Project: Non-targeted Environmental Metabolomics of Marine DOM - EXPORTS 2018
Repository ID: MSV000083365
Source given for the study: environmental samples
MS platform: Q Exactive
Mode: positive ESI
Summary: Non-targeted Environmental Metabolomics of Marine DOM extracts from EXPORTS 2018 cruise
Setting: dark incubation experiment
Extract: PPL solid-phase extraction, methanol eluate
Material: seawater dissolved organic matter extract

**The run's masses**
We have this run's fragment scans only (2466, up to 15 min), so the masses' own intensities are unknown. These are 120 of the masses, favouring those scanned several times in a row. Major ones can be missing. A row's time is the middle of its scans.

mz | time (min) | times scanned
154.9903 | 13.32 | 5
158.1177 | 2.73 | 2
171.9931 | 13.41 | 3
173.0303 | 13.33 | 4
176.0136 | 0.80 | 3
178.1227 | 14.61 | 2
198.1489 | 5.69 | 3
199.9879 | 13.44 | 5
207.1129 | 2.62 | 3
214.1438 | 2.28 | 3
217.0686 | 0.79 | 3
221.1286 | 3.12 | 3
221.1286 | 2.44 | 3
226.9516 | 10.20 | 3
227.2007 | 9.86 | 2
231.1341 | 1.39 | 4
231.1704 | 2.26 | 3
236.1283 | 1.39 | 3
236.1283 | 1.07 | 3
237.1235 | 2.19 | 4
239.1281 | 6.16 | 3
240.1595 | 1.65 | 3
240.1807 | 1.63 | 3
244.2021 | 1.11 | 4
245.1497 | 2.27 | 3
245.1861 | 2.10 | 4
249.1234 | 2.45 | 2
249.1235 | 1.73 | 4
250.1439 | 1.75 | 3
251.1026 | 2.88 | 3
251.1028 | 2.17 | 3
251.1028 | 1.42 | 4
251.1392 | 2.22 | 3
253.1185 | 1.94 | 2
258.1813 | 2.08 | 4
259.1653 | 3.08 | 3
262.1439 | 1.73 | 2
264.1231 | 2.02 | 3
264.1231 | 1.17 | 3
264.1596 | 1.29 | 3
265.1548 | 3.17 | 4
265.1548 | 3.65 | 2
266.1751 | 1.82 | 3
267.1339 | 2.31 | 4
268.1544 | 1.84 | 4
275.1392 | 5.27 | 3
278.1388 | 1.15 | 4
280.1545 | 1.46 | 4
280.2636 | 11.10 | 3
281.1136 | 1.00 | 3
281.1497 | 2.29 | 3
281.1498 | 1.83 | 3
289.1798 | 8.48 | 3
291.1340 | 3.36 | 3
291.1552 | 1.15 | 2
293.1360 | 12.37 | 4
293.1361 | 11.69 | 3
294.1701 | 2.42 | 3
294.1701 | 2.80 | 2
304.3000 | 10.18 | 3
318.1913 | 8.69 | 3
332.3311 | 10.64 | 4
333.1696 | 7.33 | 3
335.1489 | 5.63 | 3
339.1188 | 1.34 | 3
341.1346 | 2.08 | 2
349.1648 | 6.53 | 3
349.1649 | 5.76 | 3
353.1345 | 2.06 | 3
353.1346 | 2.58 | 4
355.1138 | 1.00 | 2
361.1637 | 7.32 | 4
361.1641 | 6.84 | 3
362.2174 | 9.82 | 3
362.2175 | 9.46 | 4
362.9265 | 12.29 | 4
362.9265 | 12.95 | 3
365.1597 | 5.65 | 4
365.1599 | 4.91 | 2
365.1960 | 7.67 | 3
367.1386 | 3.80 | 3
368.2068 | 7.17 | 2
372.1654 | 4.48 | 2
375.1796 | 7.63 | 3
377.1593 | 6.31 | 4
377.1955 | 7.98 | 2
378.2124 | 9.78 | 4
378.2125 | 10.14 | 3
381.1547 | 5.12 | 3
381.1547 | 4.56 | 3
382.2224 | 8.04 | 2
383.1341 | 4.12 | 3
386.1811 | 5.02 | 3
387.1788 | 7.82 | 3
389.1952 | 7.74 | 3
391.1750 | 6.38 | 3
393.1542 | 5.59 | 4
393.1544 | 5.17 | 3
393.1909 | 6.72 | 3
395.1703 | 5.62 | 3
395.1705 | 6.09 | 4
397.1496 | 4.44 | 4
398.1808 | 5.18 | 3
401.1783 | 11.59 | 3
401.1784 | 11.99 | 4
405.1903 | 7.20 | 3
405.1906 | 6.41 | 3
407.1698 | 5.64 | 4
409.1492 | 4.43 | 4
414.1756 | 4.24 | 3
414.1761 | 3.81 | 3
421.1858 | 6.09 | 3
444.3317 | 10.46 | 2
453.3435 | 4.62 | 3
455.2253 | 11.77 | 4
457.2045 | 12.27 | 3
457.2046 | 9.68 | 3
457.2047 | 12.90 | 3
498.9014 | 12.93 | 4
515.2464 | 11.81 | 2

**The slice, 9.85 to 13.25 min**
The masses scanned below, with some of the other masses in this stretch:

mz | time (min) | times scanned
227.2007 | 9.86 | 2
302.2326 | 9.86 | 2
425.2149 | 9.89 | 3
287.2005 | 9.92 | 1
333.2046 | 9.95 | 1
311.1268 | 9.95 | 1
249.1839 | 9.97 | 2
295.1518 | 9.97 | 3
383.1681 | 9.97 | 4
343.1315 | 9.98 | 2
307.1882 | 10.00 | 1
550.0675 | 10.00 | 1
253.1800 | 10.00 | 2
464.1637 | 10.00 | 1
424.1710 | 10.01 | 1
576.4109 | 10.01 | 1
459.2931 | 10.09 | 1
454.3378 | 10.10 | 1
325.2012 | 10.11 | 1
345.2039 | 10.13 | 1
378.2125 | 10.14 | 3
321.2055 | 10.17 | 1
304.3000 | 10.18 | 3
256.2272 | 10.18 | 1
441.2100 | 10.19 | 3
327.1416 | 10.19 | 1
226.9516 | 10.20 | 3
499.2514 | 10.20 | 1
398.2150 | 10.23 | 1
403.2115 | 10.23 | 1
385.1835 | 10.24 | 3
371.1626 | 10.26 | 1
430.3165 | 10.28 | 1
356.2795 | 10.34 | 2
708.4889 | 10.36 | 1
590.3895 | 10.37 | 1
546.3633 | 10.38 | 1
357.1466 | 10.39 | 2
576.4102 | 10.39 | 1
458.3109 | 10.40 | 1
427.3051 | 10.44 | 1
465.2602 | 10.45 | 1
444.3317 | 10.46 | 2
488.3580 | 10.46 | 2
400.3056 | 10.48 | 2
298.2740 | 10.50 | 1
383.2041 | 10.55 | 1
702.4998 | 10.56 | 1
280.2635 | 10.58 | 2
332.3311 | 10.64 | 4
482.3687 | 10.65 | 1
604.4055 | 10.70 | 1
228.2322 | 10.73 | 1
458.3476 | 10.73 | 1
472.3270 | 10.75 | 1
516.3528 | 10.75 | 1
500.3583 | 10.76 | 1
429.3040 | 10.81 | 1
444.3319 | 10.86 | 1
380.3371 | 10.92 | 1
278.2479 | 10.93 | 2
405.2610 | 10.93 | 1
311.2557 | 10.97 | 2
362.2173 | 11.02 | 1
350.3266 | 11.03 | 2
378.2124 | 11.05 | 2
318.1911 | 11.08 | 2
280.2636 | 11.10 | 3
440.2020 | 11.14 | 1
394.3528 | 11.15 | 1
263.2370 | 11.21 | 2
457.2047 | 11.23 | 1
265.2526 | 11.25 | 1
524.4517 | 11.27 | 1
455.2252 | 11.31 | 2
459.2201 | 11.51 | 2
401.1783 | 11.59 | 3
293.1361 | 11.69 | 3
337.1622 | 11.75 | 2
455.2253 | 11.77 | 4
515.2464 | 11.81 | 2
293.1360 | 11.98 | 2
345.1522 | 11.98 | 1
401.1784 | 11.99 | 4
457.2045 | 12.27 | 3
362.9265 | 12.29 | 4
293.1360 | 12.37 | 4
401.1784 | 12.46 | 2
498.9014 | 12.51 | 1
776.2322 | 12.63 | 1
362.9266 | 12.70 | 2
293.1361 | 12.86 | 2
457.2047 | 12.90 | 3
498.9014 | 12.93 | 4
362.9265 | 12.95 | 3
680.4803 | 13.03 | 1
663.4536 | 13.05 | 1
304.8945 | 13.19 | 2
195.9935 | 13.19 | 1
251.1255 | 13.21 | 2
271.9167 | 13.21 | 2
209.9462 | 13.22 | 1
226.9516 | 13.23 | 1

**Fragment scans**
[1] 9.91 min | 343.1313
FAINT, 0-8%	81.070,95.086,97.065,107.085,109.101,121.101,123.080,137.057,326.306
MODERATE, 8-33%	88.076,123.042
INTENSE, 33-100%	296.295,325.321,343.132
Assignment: Low-mass fragments fit 109.101 C8H13+, 97.065 C6H9O+, 95.086 C7H11+, 88.076 C4H10NO+.

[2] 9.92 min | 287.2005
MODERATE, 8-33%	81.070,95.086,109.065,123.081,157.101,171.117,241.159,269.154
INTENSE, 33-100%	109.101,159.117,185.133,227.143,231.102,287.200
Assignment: Composition C19H27O2+; not identified further. A better scan would help confirm this. Estimated probability 0.96.
Peaks:
81.070: C6H9+
95.086: C7H11+ (C12H16O2 lost)
109.065: C7H9O+ (C12H18O lost)
109.101: C8H13+ (C11H14O2 lost)
157.101: C12H13+ (C7H14O2 lost)
159.117: C12H15+ (C7H12O2 lost)
171.117: C13H15+ (C6H12O2 lost)
185.133: C14H17+ (C5H10O2 lost)
227.143: C16H19O+ (C3H8O lost)
241.159: C17H21O+ (C2H6O lost)
287.200: C19H27O2+ precursor

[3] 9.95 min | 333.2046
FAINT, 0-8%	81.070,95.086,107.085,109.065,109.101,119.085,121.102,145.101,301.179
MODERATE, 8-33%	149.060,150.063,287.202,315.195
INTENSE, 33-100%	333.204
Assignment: Likely formula C18H30O4 ([M+Na]+, ion C18H30NaO4+). This ion alone may not settle the call. Estimated probability 0.77.
Peaks:
81.070: C6H9+
95.086: C7H11+
107.085: C8H11+
109.065: C7H9O+
109.101: C8H13+
119.085: C9H11+
121.102: C9H13+
145.101: C11H13+
149.060: C9H9O2+
333.204: C18H30NaO4+ precursor

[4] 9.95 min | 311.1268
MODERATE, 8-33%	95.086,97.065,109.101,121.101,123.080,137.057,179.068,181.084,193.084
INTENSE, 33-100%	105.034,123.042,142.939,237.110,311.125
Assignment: Low-mass fragments fit 121.101 C9H13+, 109.101 C8H13+, 97.065 C6H9O+, 95.086 C7H11+.

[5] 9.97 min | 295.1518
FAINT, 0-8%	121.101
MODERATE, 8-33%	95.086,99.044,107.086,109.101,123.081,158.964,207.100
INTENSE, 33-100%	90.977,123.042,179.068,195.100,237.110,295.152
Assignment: Ion formula probably C14H24NaO5+. Estimated probability 0.58.
Peaks:
95.086: C7H11+
99.044: C5H7O2+ (C9H17NaO3 lost)
107.086: C8H11+ (C6H13NaO5 lost)
109.101: C8H13+ (C6H11NaO5 lost)
121.101: C9H13+ (C5H11NaO5 lost)
123.042: C5H8NaO2+ (C9H16O3 lost)
179.068: C8H12NaO3+ (C6H12O2 lost)
195.100: C9H16NaO3+ (C5H8O2 lost)
207.100: C10H16NaO3+ (C4H8O2 lost)
237.110: C11H18NaO4+ (C3H6O lost)
295.152: C14H24NaO5+ precursor

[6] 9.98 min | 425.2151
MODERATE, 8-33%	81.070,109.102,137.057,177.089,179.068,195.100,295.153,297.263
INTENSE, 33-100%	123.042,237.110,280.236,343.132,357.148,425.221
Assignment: Low-mass fragments fit 109.102 C8H13+, 81.070 C6H9+.

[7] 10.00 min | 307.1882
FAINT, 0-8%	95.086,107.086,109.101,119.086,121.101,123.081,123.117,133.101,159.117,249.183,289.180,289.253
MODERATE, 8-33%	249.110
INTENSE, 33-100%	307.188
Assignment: Likely formula C16H28O4 ([M+Na]+, ion C16H28NaO4+). A better scan would help confirm this. Estimated probability 0.80.
Peaks:
95.086: C7H11+
107.086: C8H11+
109.101: C8H13+ (C8H15NaO4 lost)
119.086: C9H11+
121.101: C9H13+ (C7H15NaO4 lost)
123.117: C9H15+ (C7H13NaO4 lost)
133.101: C10H13+
159.117: C12H15+
249.110: C12H18NaO4+ (C4H10 lost)
249.183: C14H26NaO2+ (C2H2O2 lost)
307.188: C16H28NaO4+ precursor

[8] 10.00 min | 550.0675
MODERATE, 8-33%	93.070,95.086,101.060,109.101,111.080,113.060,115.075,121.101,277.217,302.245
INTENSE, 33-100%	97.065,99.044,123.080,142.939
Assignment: Low-mass fragments fit 121.101 C9H13+, 115.075 C6H11O2+, 113.060 C6H9O2+, 111.080 C7H11O+, 109.101 C8H13+, 101.060 C5H9O2+, 99.044 C5H7O2+, 97.065 C6H9O+, 95.086 C7H11+, 93.070 C7H9+.

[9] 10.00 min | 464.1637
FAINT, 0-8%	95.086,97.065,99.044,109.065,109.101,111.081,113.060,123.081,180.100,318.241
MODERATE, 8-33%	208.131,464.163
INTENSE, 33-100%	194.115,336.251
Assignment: Low-mass fragments fit 99.044 C5H7O2+, 97.065 C6H9O+.

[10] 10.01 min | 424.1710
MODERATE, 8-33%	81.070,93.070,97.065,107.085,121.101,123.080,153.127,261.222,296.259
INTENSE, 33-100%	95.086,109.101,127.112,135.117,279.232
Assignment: Low-mass fragments fit 153.127 C10H17O+, 135.117 C10H15+, 127.112 C8H15O+, 121.101 C9H13+, 109.101 C8H13+, 107.085 C8H11+, 97.065 C6H9O+, 95.086 C7H11+, 93.070 C7H9+, 81.070 C6H9+.

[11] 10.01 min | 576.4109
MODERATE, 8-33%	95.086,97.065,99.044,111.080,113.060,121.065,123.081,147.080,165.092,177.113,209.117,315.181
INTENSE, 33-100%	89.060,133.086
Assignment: Likely formula C30H54O9 ([M+NH4]+, ion C30H58NO9+). Estimated probability 0.96.
Structure candidates for C30H54O9 [M+NH4]+, most likely first:
Anapoe-X-114, CC(C)(C)CC(C)(C)c1ccc(OCCOCCOCCOCCOCCOCCOCCOCCO)cc1: 0.13
CCCCCCCCc1ccc(OCCOCCOCCOCCOCCOCCOCCOCCO)cc1: 0.09
something else: 0.78
Peaks:
89.060: C4H9O2+
95.086: C7H11+
97.065: C6H9O+
99.044: C5H7O2+
111.080: C7H11O+
113.060: C6H9O2+
121.065: C8H9O+
133.086: C6H13O3+
147.080: C10H11O+
165.092: C10H13O2+
177.113: C8H17O4+
209.117: C12H17O3+
315.181: C16H27O6+

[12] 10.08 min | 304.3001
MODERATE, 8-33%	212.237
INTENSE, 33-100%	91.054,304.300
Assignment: [M]+ of C21H38N: Benzododecinium, CCCCCCCCCCCC[N+](C)(C)Cc1ccccc1, or an isomer much like it. Estimated probability 0.97. Likely class: Benzene and substituted derivatives.
Peaks:
91.054: C7H7+
212.237: C14H30N+ (C7H8 lost)
304.300: C21H38N+ precursor

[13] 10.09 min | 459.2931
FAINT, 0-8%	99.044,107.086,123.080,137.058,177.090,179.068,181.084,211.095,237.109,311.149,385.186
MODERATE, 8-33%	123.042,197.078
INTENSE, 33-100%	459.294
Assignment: Low-mass fragments fit 107.086 C8H11+, 99.044 C5H7O2+.

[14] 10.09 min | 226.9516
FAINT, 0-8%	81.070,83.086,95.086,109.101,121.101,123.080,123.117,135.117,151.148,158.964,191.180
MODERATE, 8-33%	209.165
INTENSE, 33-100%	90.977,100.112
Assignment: Likely salt cluster ion. Estimated probability 0.97.

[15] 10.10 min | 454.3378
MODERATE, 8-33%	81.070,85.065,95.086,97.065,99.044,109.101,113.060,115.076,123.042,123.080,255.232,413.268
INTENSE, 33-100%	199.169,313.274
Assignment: Low-mass fragments fit 115.076 C6H11O2+, 113.060 C6H9O2+, 109.101 C8H13+, 99.044 C5H7O2+, 97.065 C6H9O+, 95.086 C7H11+, 85.065 C5H9O+, 81.070 C6H9+. Formula candidates: C22H48NO8+, score 0.39.

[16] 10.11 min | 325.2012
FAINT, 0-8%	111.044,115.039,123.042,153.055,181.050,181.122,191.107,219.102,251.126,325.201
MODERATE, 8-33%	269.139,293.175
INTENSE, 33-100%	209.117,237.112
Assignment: Likely formula C18H28O5 ([M+H]+, ion C18H29O5+). Estimated probability 0.84.
Peaks:
111.044: C6H7O2+
153.055: C8H9O3+ (C10H20O2 lost)
181.050: C9H9O4+ (C9H20O lost)
191.107: C12H15O2+ (C6H14O3 lost)
209.117: C12H17O3+ (C6H12O2 lost)
237.112: C13H17O4+ (C5H12O lost)
269.139: C14H21O5+ (C4H8 lost)
293.175: C17H25O4+ (CH4O lost)
325.201: C18H29O5+ precursor

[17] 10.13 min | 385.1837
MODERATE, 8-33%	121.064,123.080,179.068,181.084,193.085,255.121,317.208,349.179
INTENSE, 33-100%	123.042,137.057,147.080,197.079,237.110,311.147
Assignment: Low-mass fragments fit 121.064 C8H9O+. Formula candidates: C17H30NaO8+, score 0.23.

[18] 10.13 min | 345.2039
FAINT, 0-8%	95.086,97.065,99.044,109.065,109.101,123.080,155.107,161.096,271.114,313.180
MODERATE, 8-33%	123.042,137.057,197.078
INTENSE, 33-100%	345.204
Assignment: Likely formula C19H30O4 ([M+Na]+, ion C19H30NaO4+). This ion alone may not settle the call. Estimated probability 0.81.
Peaks:
95.086: C7H11+
97.065: C6H9O+
99.044: C5H7O2+
109.065: C7H9O+
109.101: C8H13+
123.042: C5H8NaO2+
137.057: C6H10NaO2+
155.107: C9H15O2+ (C10H15NaO2 lost)
161.096: C11H13O+ (C8H17NaO3 lost)
197.078: C8H14NaO4+ (C11H16 lost)
345.204: C19H30NaO4+ precursor

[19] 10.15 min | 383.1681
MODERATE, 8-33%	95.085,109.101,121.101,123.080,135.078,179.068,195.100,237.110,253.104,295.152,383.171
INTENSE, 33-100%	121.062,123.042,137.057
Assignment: Likely formula C17H28O8 ([M+Na]+, ion C17H28NaO8+). Estimated probability 0.80.
Peaks:
95.085: C7H11+
109.101: C8H13+
121.062: C6H10NaO+
121.101: C9H13+
123.042: C5H8NaO2+
135.078: C7H12NaO+
137.057: C6H10NaO2+
179.068: C8H12NaO3+
237.110: C11H18NaO4+ (C6H10O4 lost)
253.104: C11H18NaO5+ (C6H10O3 lost)
295.152: C14H24NaO5+ (C3H4O3 lost)
383.171: C17H28NaO8+ precursor

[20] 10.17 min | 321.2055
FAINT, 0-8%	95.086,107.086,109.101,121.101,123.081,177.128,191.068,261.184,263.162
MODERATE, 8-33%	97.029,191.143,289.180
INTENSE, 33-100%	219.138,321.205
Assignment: Likely formula C19H28O4 ([M+H]+, ion C19H29O4+). Estimated probability 0.71.
Peaks:
95.086: C7H11+
97.029: C5H5O2+
107.086: C8H11+
109.101: C8H13+
121.101: C9H13+
177.128: C12H17O+ (C7H12O3 lost)
191.143: C13H19O+ (C6H10O3 lost)
219.138: C14H19O2+ (C5H10O2 lost)
261.184: C17H25O2+ (C2H4O2 lost)
289.180: C18H25O3+ (CH4O lost)
321.205: C19H29O4+ precursor

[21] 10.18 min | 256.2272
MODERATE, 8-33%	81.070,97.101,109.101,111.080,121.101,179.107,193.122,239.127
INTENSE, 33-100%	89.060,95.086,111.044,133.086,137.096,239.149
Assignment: Likely formula C15H26O2 ([M+NH4]+, ion C15H30NO2+). Estimated probability 0.76.
Peaks:
81.070: C6H9+ (C9H21NO2 lost)
95.086: C7H11+ (C8H19NO2 lost)
97.101: C7H13+ (C8H17NO2 lost)
109.101: C8H13+ (C7H17NO2 lost)
111.044: C6H7O2+
111.080: C7H11O+ (C8H19NO lost)
121.101: C9H13+
137.096: C9H13O+

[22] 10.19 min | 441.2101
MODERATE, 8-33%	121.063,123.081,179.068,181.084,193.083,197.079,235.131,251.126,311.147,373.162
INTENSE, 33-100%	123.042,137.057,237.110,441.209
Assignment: Likely formula C20H34O9 ([M+Na]+, ion C20H34NaO9+). Estimated probability 0.85.
Peaks:
121.063: C6H10NaO+
123.042: C5H8NaO2+
137.057: C6H10NaO2+
179.068: C8H12NaO3+
181.084: C8H14NaO3+
193.083: C9H14NaO3+
197.079: C8H14NaO4+
235.131: C12H20NaO3+
237.110: C11H18NaO4+
251.126: C12H20NaO4+ (C8H14O5 lost)
311.147: C14H24NaO6+ (C6H10O3 lost)
441.209: C20H34NaO9+ precursor

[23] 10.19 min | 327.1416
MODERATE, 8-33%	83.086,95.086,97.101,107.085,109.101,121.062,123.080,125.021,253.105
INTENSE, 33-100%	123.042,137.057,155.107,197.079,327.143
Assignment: Ion formula probably C14H24NaO7+. Estimated probability 0.62.
Peaks:
83.086: C6H11+
95.086: C7H11+
97.101: C7H13+
107.085: C8H11+
109.101: C8H13+
121.062: C6H10NaO+
123.042: C5H8NaO2+
125.021: C4H6NaO3+
137.057: C6H10NaO2+ (C8H14O5 lost)
155.107: C9H15O2+ (C5H9NaO5 lost)
197.079: C8H14NaO4+ (C6H10O3 lost)
253.105: C11H18NaO5+ (C3H6O2 lost)
327.143: C14H24NaO7+ precursor

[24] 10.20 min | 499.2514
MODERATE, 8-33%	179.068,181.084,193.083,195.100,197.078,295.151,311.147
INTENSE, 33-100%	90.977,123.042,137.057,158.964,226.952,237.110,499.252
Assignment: Ion formula probably C23H40NaO10+. Estimated probability 0.75.
Peaks:
123.042: C5H8NaO2+
137.057: C6H10NaO2+
179.068: C8H12NaO3+
181.084: C8H14NaO3+
193.083: C9H14NaO3+
195.100: C9H16NaO3+
197.078: C8H14NaO4+
237.110: C11H18NaO4+
295.151: C14H24NaO5+
311.147: C14H24NaO6+ (C9H16O4 lost)
499.252: C23H40NaO10+ precursor

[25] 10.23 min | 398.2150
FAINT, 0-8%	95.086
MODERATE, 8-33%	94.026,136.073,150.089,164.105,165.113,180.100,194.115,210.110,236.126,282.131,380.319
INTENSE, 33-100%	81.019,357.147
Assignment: Ion formula probably C18H33NNaO7+. This ion alone may not settle the call. Estimated probability 0.71.
Peaks:
94.026: C3H5NNaO+
95.086: C7H11+
136.073: C6H11NNaO+
150.089: C7H13NNaO+
164.105: C8H15NNaO+
165.113: C7H17O4+
180.100: C8H15NNaO2+
194.115: C9H17NNaO2+
210.110: C9H17NNaO3+ (C9H16O4 lost)
236.126: C11H19NNaO3+ (C7H14O4 lost)
282.131: C12H21NNaO5+ (C6H12O2 lost)

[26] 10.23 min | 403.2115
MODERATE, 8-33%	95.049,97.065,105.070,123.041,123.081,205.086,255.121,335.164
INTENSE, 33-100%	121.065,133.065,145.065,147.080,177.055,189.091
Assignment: Likely formula C23H30O6 ([M+H]+, ion C23H31O6+). Estimated probability 0.83.
Peaks:
95.049: C6H7O+
97.065: C6H9O+
105.070: C8H9+
121.065: C8H9O+
133.065: C9H9O+
145.065: C10H9O+
147.080: C10H11O+
177.055: C10H9O3+
189.091: C12H13O2+
205.086: C12H13O3+ (C11H18O3 lost)
335.164: C22H23O3+

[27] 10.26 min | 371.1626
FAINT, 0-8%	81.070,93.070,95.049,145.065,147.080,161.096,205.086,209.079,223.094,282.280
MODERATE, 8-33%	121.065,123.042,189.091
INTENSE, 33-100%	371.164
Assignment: Low-mass fragments fit 121.065 C8H9O+, 95.049 C6H7O+, 93.070 C7H9+, 81.070 C6H9+.

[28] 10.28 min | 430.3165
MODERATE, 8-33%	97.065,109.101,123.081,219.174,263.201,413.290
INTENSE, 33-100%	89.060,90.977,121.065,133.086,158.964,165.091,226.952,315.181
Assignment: Likely formula C23H40O6 ([M+NH4]+, ion C23H44NO6+). Estimated probability 0.93.
Peaks:
97.065: C6H9O+
109.101: C8H13+
121.065: C8H9O+
165.091: C10H13O2+
219.174: C15H23O+
315.181: C16H27O6+ (C7H17N lost)
413.290: C23H41O6+ (NH3 lost)

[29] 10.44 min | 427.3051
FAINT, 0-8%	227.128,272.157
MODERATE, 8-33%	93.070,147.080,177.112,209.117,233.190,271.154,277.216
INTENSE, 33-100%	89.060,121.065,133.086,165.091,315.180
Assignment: [M+H]+ of C24H42O6; best candidate, uncertain: CC(C)(C)CC(C)(C)c1ccc(OCCOCCOCCOCCOCCO)cc1. Estimated probability 0.66.
Structure candidates for C24H42O6 [M+H]+, most likely first:
CC(C)(C)CC(C)(C)c1ccc(OCCOCCOCCOCCOCCO)cc1: 0.66
CCCCCC(C)(C)c1ccc(OCCOCCOCCOCCOCCO)cc1: 0.04
something else: 0.30
Peaks:
93.070: C7H9+
121.065: C8H9O+
147.080: C10H11O+
165.091: C10H13O2+
209.117: C12H17O3+
227.128: C12H19O4+
233.190: C16H25O+ (C8H18O5 lost)
271.154: C14H23O5+ (C10H20O lost)
277.216: C18H29O2+ (C6H14O4 lost)
315.180: C16H27O6+ (C8H16 lost)

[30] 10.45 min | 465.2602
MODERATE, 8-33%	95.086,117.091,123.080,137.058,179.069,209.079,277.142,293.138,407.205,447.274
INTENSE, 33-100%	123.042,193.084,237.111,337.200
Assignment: Elutes with scan 29, and the two masses fit one molecule, C24H42O6, as [M+H]+ there and [M+K]+ here. So this ion is probably C24H42KO6+.

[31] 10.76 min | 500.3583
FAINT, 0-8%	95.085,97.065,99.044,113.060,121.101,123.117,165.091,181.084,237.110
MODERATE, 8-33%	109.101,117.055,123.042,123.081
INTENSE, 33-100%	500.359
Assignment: Low-mass fragments fit 123.117 C9H15+, 121.101 C9H13+, 117.055 C5H9O3+, 113.060 C6H9O2+, 109.101 C8H13+, 99.044 C5H7O2+, 97.065 C6H9O+, 95.085 C7H11+.

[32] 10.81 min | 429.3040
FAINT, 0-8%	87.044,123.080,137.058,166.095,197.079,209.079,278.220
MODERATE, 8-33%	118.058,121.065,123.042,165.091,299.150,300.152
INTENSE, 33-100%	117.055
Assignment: Likely formula C23H38O6 ([M+NH4]+, ion C23H42NO6+). What was isolated is the M+1 isotope of that ion. Estimated probability 0.82.

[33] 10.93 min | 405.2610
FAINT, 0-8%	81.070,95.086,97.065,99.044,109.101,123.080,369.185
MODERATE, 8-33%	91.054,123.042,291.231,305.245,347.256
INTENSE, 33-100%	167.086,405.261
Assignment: Ion formula probably C22H38NaO5+. Estimated probability 0.56.
Peaks:
81.070: C6H9+
91.054: C7H7+
95.086: C7H11+
97.065: C6H9O+
99.044: C5H7O2+
109.101: C8H13+
123.042: C5H8NaO2+
167.086: C13H11+
305.245: C18H34NaO2+ (C4H4O3 lost)
347.256: C20H36NaO3+ (C2H2O2 lost)
405.261: C22H38NaO5+ precursor

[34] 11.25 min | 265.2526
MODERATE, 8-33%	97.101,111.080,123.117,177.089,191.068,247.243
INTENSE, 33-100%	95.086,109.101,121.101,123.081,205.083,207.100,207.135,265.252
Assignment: Composition C18H33O+; not identified further. Estimated probability 1.00.
Peaks:
95.086: C7H11+ (C11H22O lost)
97.101: C7H13+ (C11H20O lost)
109.101: C8H13+ (C10H20O lost)
111.080: C7H11O+ (C11H22 lost)
121.101: C9H13+ (C9H20O lost)
123.117: C9H15+ (C9H18O lost)
247.243: C18H31+ (H2O lost)
265.252: C18H33O+ precursor

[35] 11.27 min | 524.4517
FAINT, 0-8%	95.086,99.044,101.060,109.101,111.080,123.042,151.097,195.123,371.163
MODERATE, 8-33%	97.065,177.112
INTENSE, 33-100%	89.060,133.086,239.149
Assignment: Likely formula C28H58O7 ([M+NH4]+, ion C28H62NO7+). Estimated probability 0.76.
Structure candidates for C28H58O7 [M+NH4]+, most likely first:
CCCCCCCCCCCCCCCCOCCOCCOCCOCCOCCOCCO: 0.24
CCCCCCCCCCCCCCCCC(O)COCCOCCOCCOCCOCCO (in silico): 0.03
something else: 0.73
Peaks:
95.086: C7H11+
97.065: C6H9O+
99.044: C5H7O2+
109.101: C8H13+
151.097: C6H15O4+
239.149: C10H23O6+

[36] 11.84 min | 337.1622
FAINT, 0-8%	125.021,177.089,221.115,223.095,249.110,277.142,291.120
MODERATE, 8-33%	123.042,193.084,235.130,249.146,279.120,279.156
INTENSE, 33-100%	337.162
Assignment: Likely formula C16H26O6 ([M+Na]+, ion C16H26NaO6+). Estimated probability 0.86.
Peaks:
123.042: C5H8NaO2+
125.021: C4H6NaO3+
177.089: C9H14NaO2+ (C7H12O4 lost)
193.084: C9H14NaO3+ (C7H12O3 lost)
221.115: C11H18NaO3+ (C5H8O3 lost)
223.095: C10H16NaO4+ (C6H10O2 lost)
235.130: C12H20NaO3+ (C4H6O3 lost)
249.110: C12H18NaO4+ (C4H8O2 lost)
249.146: C13H22NaO3+ (C3H4O3 lost)
277.142: C14H22NaO4+ (C2H4O2 lost)
279.120: C13H20NaO5+ (C3H6O lost)
279.156: C14H24NaO4+ (C2H2O2 lost)
291.120: C14H20NaO5+ (C2H6O lost)
337.162: C16H26NaO6+ precursor

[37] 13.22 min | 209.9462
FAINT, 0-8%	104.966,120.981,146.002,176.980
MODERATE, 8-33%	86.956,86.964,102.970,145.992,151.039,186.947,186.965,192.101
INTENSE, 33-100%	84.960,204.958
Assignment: Likely inorganic or metal-containing ion. Estimated probability 0.80.

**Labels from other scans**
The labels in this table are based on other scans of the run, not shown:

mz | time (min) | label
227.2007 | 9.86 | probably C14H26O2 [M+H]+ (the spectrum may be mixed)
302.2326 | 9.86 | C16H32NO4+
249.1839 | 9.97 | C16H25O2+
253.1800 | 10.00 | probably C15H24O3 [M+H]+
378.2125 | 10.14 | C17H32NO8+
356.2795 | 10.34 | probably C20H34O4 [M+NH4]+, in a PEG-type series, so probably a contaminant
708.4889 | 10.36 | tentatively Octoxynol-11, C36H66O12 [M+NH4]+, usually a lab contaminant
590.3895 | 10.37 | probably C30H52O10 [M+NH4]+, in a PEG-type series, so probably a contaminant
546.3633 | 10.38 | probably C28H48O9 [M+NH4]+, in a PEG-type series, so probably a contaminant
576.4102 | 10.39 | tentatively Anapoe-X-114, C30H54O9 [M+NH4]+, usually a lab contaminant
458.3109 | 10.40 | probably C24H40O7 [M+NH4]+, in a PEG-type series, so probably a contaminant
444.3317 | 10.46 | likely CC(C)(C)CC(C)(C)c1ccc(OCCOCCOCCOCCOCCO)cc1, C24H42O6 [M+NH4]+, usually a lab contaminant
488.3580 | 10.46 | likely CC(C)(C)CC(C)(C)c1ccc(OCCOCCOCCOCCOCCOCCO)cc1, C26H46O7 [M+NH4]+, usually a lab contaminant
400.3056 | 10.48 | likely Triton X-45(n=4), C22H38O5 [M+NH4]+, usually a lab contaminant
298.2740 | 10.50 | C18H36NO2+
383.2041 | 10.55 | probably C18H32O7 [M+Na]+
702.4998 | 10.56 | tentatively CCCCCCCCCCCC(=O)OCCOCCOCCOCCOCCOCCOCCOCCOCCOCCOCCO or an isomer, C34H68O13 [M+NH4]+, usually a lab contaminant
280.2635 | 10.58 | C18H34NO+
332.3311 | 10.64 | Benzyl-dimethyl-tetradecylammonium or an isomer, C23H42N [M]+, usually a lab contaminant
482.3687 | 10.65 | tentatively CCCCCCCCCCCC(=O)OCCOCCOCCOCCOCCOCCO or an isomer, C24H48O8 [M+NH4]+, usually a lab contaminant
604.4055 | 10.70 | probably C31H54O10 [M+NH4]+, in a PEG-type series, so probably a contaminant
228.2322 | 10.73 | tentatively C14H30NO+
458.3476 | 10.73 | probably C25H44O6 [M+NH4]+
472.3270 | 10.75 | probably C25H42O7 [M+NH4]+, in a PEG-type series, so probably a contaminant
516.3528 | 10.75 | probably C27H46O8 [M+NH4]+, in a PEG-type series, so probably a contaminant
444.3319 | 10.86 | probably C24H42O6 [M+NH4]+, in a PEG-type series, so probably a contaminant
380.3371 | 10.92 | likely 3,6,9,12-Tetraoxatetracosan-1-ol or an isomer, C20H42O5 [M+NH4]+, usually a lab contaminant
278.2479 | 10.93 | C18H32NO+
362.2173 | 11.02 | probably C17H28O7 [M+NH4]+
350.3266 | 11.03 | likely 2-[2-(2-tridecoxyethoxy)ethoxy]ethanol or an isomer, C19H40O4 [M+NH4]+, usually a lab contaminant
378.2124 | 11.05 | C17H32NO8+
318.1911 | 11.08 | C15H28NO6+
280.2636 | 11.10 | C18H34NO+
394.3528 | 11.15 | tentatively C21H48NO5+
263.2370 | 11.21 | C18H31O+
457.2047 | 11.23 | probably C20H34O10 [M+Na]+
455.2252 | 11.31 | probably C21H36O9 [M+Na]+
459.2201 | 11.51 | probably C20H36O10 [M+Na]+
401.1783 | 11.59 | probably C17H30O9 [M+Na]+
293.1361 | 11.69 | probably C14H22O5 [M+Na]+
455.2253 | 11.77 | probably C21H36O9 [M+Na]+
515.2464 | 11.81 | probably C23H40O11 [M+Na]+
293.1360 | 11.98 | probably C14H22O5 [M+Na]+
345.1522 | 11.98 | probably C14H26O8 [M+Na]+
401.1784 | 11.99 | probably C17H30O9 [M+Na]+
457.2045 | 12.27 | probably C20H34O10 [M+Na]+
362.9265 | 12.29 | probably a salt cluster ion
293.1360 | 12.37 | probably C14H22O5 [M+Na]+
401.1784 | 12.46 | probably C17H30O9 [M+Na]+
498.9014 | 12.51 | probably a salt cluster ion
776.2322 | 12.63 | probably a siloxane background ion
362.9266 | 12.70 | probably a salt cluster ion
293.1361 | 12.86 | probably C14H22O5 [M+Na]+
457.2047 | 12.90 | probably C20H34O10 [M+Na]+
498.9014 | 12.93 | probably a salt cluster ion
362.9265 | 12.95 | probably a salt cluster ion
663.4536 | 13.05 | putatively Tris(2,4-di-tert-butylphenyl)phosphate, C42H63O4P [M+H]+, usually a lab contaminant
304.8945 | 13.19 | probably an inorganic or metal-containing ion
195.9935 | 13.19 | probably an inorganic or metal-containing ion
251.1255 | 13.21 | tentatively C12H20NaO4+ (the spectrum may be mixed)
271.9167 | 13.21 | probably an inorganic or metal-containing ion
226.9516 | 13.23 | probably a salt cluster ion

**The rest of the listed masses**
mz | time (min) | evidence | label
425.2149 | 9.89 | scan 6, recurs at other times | unknown (perhaps background, or a peak's tail)
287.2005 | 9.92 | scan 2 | probably C19H27O2+
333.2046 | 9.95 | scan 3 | probably C18H30O4 [M+Na]+
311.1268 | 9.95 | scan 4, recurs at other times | unknown (perhaps background, or a peak's tail)
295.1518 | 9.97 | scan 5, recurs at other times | tentatively C14H24NaO5+ (perhaps background, or a peak's tail)
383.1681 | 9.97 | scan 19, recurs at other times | probably C17H28O8 [M+Na]+ (perhaps background, or a peak's tail)
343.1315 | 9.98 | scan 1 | unknown
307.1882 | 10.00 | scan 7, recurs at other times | probably C16H28O4 [M+Na]+ (perhaps background, or a peak's tail)
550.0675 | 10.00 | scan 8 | unknown
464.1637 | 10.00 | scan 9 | unknown
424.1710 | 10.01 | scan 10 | unknown
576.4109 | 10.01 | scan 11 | probably C30H54O9 [M+NH4]+, in a PEG-type series, so probably a contaminant
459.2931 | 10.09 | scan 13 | unknown
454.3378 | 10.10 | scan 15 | unknown
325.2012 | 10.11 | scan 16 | probably C18H28O5 [M+H]+
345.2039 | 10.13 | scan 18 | probably C19H30O4 [M+Na]+
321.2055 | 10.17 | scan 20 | probably C19H28O4 [M+H]+
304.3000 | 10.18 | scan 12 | Benzododecinium or an isomer, C21H38N [M]+, usually a lab contaminant
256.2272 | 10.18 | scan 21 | probably C15H26O2 [M+NH4]+
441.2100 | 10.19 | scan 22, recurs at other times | probably C20H34O9 [M+Na]+ (perhaps background, or a peak's tail)
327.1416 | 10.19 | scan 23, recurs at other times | tentatively C14H24NaO7+ (perhaps background, or a peak's tail)
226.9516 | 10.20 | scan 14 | probably a salt cluster ion
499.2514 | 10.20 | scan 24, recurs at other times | tentatively C23H40NaO10+ (perhaps background, or a peak's tail)
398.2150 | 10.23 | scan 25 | tentatively C18H33NNaO7+
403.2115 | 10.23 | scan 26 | probably C23H30O6 [M+H]+
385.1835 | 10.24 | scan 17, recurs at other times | unknown (perhaps background, or a peak's tail)
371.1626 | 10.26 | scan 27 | unknown
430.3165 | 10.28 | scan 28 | probably C23H40O6 [M+NH4]+
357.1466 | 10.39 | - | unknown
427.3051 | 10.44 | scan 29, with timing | probably [M+H]+ of the molecule that gives 444.3317 (likely CC(C)(C)CC(C)(C)c1ccc(OCCOCCOCCOCCOCCO)cc1), usually a lab contaminant
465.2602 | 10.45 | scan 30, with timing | probably [M+K]+ of the molecule that gives 444.3317 (likely CC(C)(C)CC(C)(C)c1ccc(OCCOCCOCCOCCOCCO)cc1), usually a lab contaminant
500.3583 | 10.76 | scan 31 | unknown
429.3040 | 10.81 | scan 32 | perhaps an isotope peak of C23H42NO6+
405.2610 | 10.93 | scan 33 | tentatively C22H38NaO5+
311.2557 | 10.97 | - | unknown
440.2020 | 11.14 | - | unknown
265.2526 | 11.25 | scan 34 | C18H33O+
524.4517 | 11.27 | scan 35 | probably C28H58O7 [M+NH4]+
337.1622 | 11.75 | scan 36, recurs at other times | probably C16H26O6 [M+Na]+ (perhaps background, or a peak's tail)
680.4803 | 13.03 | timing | probably [M+NH4]+ of the molecule that gives 663.4536 (putatively Tris(2,4-di-tert-butylphenyl)phosphate), usually a lab contaminant
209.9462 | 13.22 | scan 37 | probably an inorganic or metal-containing ion

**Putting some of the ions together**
- At 10.46 min, 3 masses probably come from one molecule, likely CC(C)(C)CC(C)(C)c1ccc(OCCOCCOCCOCCOCCO)cc1 (C24H42O6), usually a lab contaminant: 444.3317 [M+NH4]+, 427.3051 [M+H]+ and 465.2602 [M+K]+.
- At 13.05 min, 2 masses probably come from one molecule, putatively Tris(2,4-di-tert-butylphenyl)phosphate (C42H63O4P), usually a lab contaminant: 663.4536 [M+H]+ and 680.4803 [M+NH4]+.